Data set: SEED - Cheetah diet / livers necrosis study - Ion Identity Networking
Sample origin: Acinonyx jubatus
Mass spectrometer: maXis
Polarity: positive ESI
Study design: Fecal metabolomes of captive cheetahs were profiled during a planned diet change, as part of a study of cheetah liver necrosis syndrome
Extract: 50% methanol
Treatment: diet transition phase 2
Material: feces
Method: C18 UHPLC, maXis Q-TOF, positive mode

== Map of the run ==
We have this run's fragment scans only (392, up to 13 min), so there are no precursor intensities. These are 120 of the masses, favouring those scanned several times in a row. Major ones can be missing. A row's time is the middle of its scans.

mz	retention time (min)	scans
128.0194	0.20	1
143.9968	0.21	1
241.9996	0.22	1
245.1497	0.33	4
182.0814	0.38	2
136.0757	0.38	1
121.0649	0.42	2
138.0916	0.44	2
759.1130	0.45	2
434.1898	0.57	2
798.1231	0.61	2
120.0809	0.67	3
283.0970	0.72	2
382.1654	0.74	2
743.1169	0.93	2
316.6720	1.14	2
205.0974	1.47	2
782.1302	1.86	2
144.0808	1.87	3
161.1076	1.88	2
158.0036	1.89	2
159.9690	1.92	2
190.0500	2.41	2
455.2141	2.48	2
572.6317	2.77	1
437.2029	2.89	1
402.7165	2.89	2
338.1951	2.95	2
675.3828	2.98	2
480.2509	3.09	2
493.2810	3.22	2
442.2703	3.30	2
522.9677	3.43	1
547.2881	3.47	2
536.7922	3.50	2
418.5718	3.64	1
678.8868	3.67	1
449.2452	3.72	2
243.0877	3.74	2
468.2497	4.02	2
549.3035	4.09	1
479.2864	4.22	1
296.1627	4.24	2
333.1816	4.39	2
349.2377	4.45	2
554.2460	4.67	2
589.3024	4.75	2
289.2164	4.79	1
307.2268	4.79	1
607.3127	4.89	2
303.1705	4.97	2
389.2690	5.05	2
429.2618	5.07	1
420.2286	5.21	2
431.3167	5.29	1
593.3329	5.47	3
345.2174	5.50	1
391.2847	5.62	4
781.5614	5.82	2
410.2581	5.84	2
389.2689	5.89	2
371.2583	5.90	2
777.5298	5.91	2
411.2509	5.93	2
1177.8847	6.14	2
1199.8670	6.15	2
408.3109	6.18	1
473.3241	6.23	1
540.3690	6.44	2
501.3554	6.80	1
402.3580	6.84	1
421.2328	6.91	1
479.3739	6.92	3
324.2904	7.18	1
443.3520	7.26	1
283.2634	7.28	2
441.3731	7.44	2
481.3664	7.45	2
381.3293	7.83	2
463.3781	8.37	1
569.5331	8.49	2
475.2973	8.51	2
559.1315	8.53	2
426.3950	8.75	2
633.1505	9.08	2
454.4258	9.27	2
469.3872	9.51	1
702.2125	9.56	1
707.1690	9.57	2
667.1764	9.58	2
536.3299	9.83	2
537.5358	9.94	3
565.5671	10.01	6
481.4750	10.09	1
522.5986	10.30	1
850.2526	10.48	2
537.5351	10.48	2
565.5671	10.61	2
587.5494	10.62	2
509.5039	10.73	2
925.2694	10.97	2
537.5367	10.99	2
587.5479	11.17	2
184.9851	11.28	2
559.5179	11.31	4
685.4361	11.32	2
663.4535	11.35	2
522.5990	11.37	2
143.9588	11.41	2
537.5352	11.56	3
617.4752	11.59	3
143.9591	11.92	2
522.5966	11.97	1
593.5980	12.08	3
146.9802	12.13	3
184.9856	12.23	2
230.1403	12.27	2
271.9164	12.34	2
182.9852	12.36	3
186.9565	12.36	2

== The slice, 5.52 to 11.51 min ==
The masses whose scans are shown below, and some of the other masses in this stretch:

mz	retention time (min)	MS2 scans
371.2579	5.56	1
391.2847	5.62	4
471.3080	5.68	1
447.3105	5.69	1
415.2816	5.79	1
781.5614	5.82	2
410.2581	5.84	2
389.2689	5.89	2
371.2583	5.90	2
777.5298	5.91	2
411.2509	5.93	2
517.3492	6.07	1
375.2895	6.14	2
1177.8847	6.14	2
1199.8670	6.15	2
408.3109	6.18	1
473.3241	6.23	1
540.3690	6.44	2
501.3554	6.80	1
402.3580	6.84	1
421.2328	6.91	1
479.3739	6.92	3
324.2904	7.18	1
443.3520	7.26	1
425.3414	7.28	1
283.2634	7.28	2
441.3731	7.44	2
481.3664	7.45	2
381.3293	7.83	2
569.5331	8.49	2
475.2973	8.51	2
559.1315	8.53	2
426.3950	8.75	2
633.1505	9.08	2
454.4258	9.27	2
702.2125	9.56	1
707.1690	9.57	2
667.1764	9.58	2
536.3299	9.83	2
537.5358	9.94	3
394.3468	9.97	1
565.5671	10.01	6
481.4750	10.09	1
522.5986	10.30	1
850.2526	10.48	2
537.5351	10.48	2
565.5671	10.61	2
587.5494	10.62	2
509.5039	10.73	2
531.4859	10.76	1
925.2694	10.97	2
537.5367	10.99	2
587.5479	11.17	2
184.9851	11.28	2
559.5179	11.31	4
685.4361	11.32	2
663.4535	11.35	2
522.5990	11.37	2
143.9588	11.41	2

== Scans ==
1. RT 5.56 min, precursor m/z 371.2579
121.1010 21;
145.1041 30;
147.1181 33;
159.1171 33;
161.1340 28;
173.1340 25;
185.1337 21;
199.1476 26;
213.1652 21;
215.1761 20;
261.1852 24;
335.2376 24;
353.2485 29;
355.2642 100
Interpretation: Losses from the precursor: H2O to 353.2485, 2 H2O to 335.2376. The ion is C24H35O3+. This scan alone may not settle the call.

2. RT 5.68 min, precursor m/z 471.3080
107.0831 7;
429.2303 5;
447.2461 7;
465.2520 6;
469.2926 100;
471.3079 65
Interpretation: Ion formula probably C27H44NaO5+.

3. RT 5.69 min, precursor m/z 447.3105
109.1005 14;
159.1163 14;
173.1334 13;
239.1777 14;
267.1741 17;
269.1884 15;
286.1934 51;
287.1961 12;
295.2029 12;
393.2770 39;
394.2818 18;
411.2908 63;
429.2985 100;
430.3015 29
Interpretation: Assigned ions: 411.2908 C27H39O3+, 173.1334 C13H17+, 159.1163 C12H15+, 109.1005 C8H13+. The ion is C27H43O5+.

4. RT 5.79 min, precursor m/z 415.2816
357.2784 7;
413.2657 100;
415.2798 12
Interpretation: The ion is C24H40NaO4+.

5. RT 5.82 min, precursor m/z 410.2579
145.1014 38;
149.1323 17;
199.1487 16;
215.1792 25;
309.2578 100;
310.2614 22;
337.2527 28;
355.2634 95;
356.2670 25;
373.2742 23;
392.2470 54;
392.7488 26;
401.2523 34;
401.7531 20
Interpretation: Losses from the precursor: H2O to 392.2470. Low-mass fragments fit 149.1323 C11H17+, 145.1014 C11H13+.

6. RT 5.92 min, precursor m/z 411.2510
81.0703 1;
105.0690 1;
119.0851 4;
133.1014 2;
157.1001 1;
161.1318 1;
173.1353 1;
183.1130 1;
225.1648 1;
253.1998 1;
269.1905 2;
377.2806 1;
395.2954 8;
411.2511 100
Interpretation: Ion formula probably C24H36NaO4+.

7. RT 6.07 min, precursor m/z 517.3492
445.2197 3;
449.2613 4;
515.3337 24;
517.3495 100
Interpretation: Ion formula probably C29H50NaO6+.

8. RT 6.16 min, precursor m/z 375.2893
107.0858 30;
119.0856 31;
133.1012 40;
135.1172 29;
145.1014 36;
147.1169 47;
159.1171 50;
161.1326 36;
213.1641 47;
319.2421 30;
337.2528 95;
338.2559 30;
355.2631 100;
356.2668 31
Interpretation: The ion is C24H39O3+.

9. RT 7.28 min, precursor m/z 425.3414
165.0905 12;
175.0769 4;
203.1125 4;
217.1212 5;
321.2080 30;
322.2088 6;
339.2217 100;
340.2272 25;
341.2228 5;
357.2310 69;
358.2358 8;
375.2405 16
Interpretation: Ion formula probably C29H45O2+. Some main peaks are unassigned, so the spectrum may be mixed.

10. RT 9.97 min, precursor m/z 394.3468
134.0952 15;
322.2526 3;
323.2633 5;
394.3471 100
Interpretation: The ion is C28H44N+. This scan alone may not settle the call.

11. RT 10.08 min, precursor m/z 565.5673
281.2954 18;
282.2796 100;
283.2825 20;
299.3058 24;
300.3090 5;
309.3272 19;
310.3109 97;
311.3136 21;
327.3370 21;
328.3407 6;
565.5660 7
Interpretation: [M+H]+ of C36H72N2O2; probably N-[2-(hexadecanoylamino)ethyl]octadecanamide, CCCCCCCCCCCCCCCCCC(=O)NCCNC(=O)CCCCCCCCCCCCCCC or a near isomer.

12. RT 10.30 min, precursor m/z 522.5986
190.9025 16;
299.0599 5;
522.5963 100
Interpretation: Ion formula probably C36H76N+. This scan alone may not settle the call.

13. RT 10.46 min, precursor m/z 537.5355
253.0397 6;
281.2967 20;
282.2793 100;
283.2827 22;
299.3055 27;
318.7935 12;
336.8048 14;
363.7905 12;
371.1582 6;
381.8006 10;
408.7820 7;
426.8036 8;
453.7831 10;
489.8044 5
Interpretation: Tentatively N-[2-(hexadecanoylamino)ethyl]hexadecanamide, CCCCCCCCCCCCCCCC(=O)NCCNC(=O)CCCCCCCCCCCCCCC or a related isomer (C34H68N2O2, [M+H]+). Likely class: Fatty Acyls.

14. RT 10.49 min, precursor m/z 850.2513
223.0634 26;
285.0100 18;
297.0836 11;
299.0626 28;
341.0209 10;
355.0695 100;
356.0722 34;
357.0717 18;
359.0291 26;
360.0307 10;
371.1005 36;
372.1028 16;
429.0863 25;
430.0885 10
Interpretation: Reads as siloxane background ion.

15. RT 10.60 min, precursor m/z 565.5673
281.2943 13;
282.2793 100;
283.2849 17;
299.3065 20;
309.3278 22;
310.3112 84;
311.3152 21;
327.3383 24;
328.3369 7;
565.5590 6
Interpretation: [M+H]+ of C36H72N2O2; probably N-[2-(hexadecanoylamino)ethyl]octadecanamide, CCCCCCCCCCCCCCCCCC(=O)NCCNC(=O)CCCCCCCCCCCCCCC or a near isomer.

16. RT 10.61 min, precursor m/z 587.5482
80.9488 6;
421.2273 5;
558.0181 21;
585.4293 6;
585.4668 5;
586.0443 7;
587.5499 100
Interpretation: Appears at about the same time as scan 15, and together they fit one molecule, C36H72N2O2, as [M+H]+ there and [M+Na]+ here. The ion is then C36H72N2NaO2+.

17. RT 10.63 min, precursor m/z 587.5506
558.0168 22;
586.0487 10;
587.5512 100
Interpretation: Appears at about the same time as scan 15, and together they fit one molecule, C36H72N2O2, as [M+H]+ there and [M+Na]+ here. The ion is then C36H72N2NaO2+.

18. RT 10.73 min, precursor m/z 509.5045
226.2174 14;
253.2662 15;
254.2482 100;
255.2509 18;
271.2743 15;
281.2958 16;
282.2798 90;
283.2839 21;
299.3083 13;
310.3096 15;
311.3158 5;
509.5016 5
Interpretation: Tentatively N-[2-(tetradecanoylamino)ethyl]hexadecanamide, CCCCCCCCCCCCCCCC(=O)NCCNC(=O)CCCCCCCCCCCCC or a related isomer (C32H64N2O2, [M+H]+).

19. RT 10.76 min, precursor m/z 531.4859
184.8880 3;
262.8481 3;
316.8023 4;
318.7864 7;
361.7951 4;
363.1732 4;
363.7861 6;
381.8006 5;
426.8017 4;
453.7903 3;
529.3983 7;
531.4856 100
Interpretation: Appears at about the same time as scan 18, and together they fit one molecule, C32H64N2O2, as [M+H]+ there and [M+Na]+ here. The ion is then C32H64N2NaO2+.

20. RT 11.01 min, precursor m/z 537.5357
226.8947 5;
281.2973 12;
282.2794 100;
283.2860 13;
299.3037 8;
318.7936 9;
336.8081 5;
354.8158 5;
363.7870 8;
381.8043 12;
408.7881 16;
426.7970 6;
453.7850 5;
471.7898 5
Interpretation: Tentatively N-[2-(hexadecanoylamino)ethyl]hexadecanamide, CCCCCCCCCCCCCCCC(=O)NCCNC(=O)CCCCCCCCCCCCCCC or a related isomer (C34H68N2O2, [M+H]+).

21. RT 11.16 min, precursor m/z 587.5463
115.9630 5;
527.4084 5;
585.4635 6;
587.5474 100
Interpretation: Reads as inorganic or metal-containing ion. This scan alone may not settle the call.

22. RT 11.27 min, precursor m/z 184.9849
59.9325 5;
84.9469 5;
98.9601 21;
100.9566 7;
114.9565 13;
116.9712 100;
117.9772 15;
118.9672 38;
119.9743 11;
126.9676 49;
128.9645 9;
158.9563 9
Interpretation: Reads as inorganic or metal-containing ion.

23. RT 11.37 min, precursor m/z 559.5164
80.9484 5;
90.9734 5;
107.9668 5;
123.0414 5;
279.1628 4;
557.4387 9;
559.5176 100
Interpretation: Reads as inorganic or metal-containing ion. This scan alone may not settle the call.

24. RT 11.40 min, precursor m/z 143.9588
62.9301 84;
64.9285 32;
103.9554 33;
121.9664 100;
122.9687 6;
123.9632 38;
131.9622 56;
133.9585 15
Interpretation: Reads as inorganic or metal-containing ion.

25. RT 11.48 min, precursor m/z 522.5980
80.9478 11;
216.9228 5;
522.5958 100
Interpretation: Ion formula probably C36H76N+.

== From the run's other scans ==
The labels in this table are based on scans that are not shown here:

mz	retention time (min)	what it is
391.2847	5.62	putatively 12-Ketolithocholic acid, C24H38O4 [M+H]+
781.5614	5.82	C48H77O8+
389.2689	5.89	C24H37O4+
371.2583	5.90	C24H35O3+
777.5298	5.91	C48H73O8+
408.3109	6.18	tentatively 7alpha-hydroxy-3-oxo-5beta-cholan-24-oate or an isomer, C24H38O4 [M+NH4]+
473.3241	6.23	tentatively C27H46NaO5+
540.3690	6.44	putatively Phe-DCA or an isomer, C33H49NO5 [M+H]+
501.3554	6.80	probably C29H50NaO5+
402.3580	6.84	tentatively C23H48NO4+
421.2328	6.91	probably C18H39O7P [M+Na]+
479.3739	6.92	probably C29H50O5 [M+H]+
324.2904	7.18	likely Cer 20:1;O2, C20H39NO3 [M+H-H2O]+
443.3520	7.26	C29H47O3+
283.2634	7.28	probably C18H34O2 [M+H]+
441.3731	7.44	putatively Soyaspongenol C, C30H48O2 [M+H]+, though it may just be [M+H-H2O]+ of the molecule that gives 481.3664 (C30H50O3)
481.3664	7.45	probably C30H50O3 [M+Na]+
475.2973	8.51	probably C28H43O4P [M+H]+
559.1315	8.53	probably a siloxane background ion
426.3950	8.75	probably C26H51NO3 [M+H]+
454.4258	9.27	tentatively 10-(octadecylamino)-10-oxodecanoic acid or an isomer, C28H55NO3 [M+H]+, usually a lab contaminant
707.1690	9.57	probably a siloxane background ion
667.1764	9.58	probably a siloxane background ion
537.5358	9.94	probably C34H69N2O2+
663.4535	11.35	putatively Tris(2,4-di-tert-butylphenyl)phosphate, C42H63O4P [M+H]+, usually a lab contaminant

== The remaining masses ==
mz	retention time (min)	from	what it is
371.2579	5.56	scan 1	probably C24H35O3+
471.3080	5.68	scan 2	tentatively C27H44NaO5+
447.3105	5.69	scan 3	probably C27H43O5+
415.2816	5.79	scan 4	probably C24H40NaO4+
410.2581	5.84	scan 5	unknown
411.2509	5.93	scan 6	tentatively C24H36NaO4+
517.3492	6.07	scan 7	tentatively C29H50NaO6+
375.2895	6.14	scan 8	C24H39O3+
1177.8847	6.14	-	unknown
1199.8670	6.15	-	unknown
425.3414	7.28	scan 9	tentatively C29H45O2+ (the spectrum may be mixed)
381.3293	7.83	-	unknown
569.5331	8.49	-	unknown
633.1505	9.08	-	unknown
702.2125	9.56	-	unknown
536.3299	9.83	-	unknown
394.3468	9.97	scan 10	probably C28H44N+
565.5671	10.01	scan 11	likely N-[2-(hexadecanoylamino)ethyl]octadecanamide or an isomer, C36H72N2O2 [M+H]+, usually a lab contaminant
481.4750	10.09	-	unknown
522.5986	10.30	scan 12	tentatively C36H76N+
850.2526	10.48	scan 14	probably a siloxane background ion
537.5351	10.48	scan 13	tentatively N-[2-(hexadecanoylamino)ethyl]hexadecanamide or an isomer, C34H68N2O2 [M+H]+, usually a lab contaminant
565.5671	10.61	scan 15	likely N-[2-(hexadecanoylamino)ethyl]octadecanamide or an isomer, C36H72N2O2 [M+H]+, usually a lab contaminant
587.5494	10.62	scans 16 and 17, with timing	probably [M+Na]+ of the molecule that gives 565.5671 (likely N-[2-(hexadecanoylamino)ethyl]octadecanamide or an isomer), usually a lab contaminant
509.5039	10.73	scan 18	tentatively N-[2-(tetradecanoylamino)ethyl]hexadecanamide or an isomer, C32H64N2O2 [M+H]+, usually a lab contaminant
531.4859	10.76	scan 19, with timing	probably [M+Na]+ of the molecule that gives 509.5039 (C32H64N2O2), usually a lab contaminant
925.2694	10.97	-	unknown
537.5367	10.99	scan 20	tentatively N-[2-(hexadecanoylamino)ethyl]hexadecanamide or an isomer, C34H68N2O2 [M+H]+, usually a lab contaminant
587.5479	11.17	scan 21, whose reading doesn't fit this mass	unknown
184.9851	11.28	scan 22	probably an inorganic or metal-containing ion
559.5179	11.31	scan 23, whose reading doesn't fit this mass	unknown
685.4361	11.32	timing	probably [M+Na]+ of the molecule that gives 663.4535 (putatively Tris(2,4-di-tert-butylphenyl)phosphate), usually a lab contaminant
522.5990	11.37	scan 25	tentatively C36H76N+
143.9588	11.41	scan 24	probably an inorganic or metal-containing ion

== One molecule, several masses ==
- At 10.61 min, 2 masses probably come from one molecule, likely N-[2-(hexadecanoylamino)ethyl]octadecanamide or an isomer (C36H72N2O2), usually a lab contaminant: 565.5671 [M+H]+ and 587.5494 [M+Na]+.
- At 10.73 min, 2 masses probably come from one molecule, tentatively N-[2-(tetradecanoylamino)ethyl]hexadecanamide or an isomer (C32H64N2O2), usually a lab contaminant: 509.5039 [M+H]+ and 531.4859 [M+Na]+.
- At 11.35 min, 2 masses probably come from one molecule, putatively Tris(2,4-di-tert-butylphenyl)phosphate (C42H63O4P), usually a lab contaminant: 663.4535 [M+H]+ and 685.4361 [M+Na]+.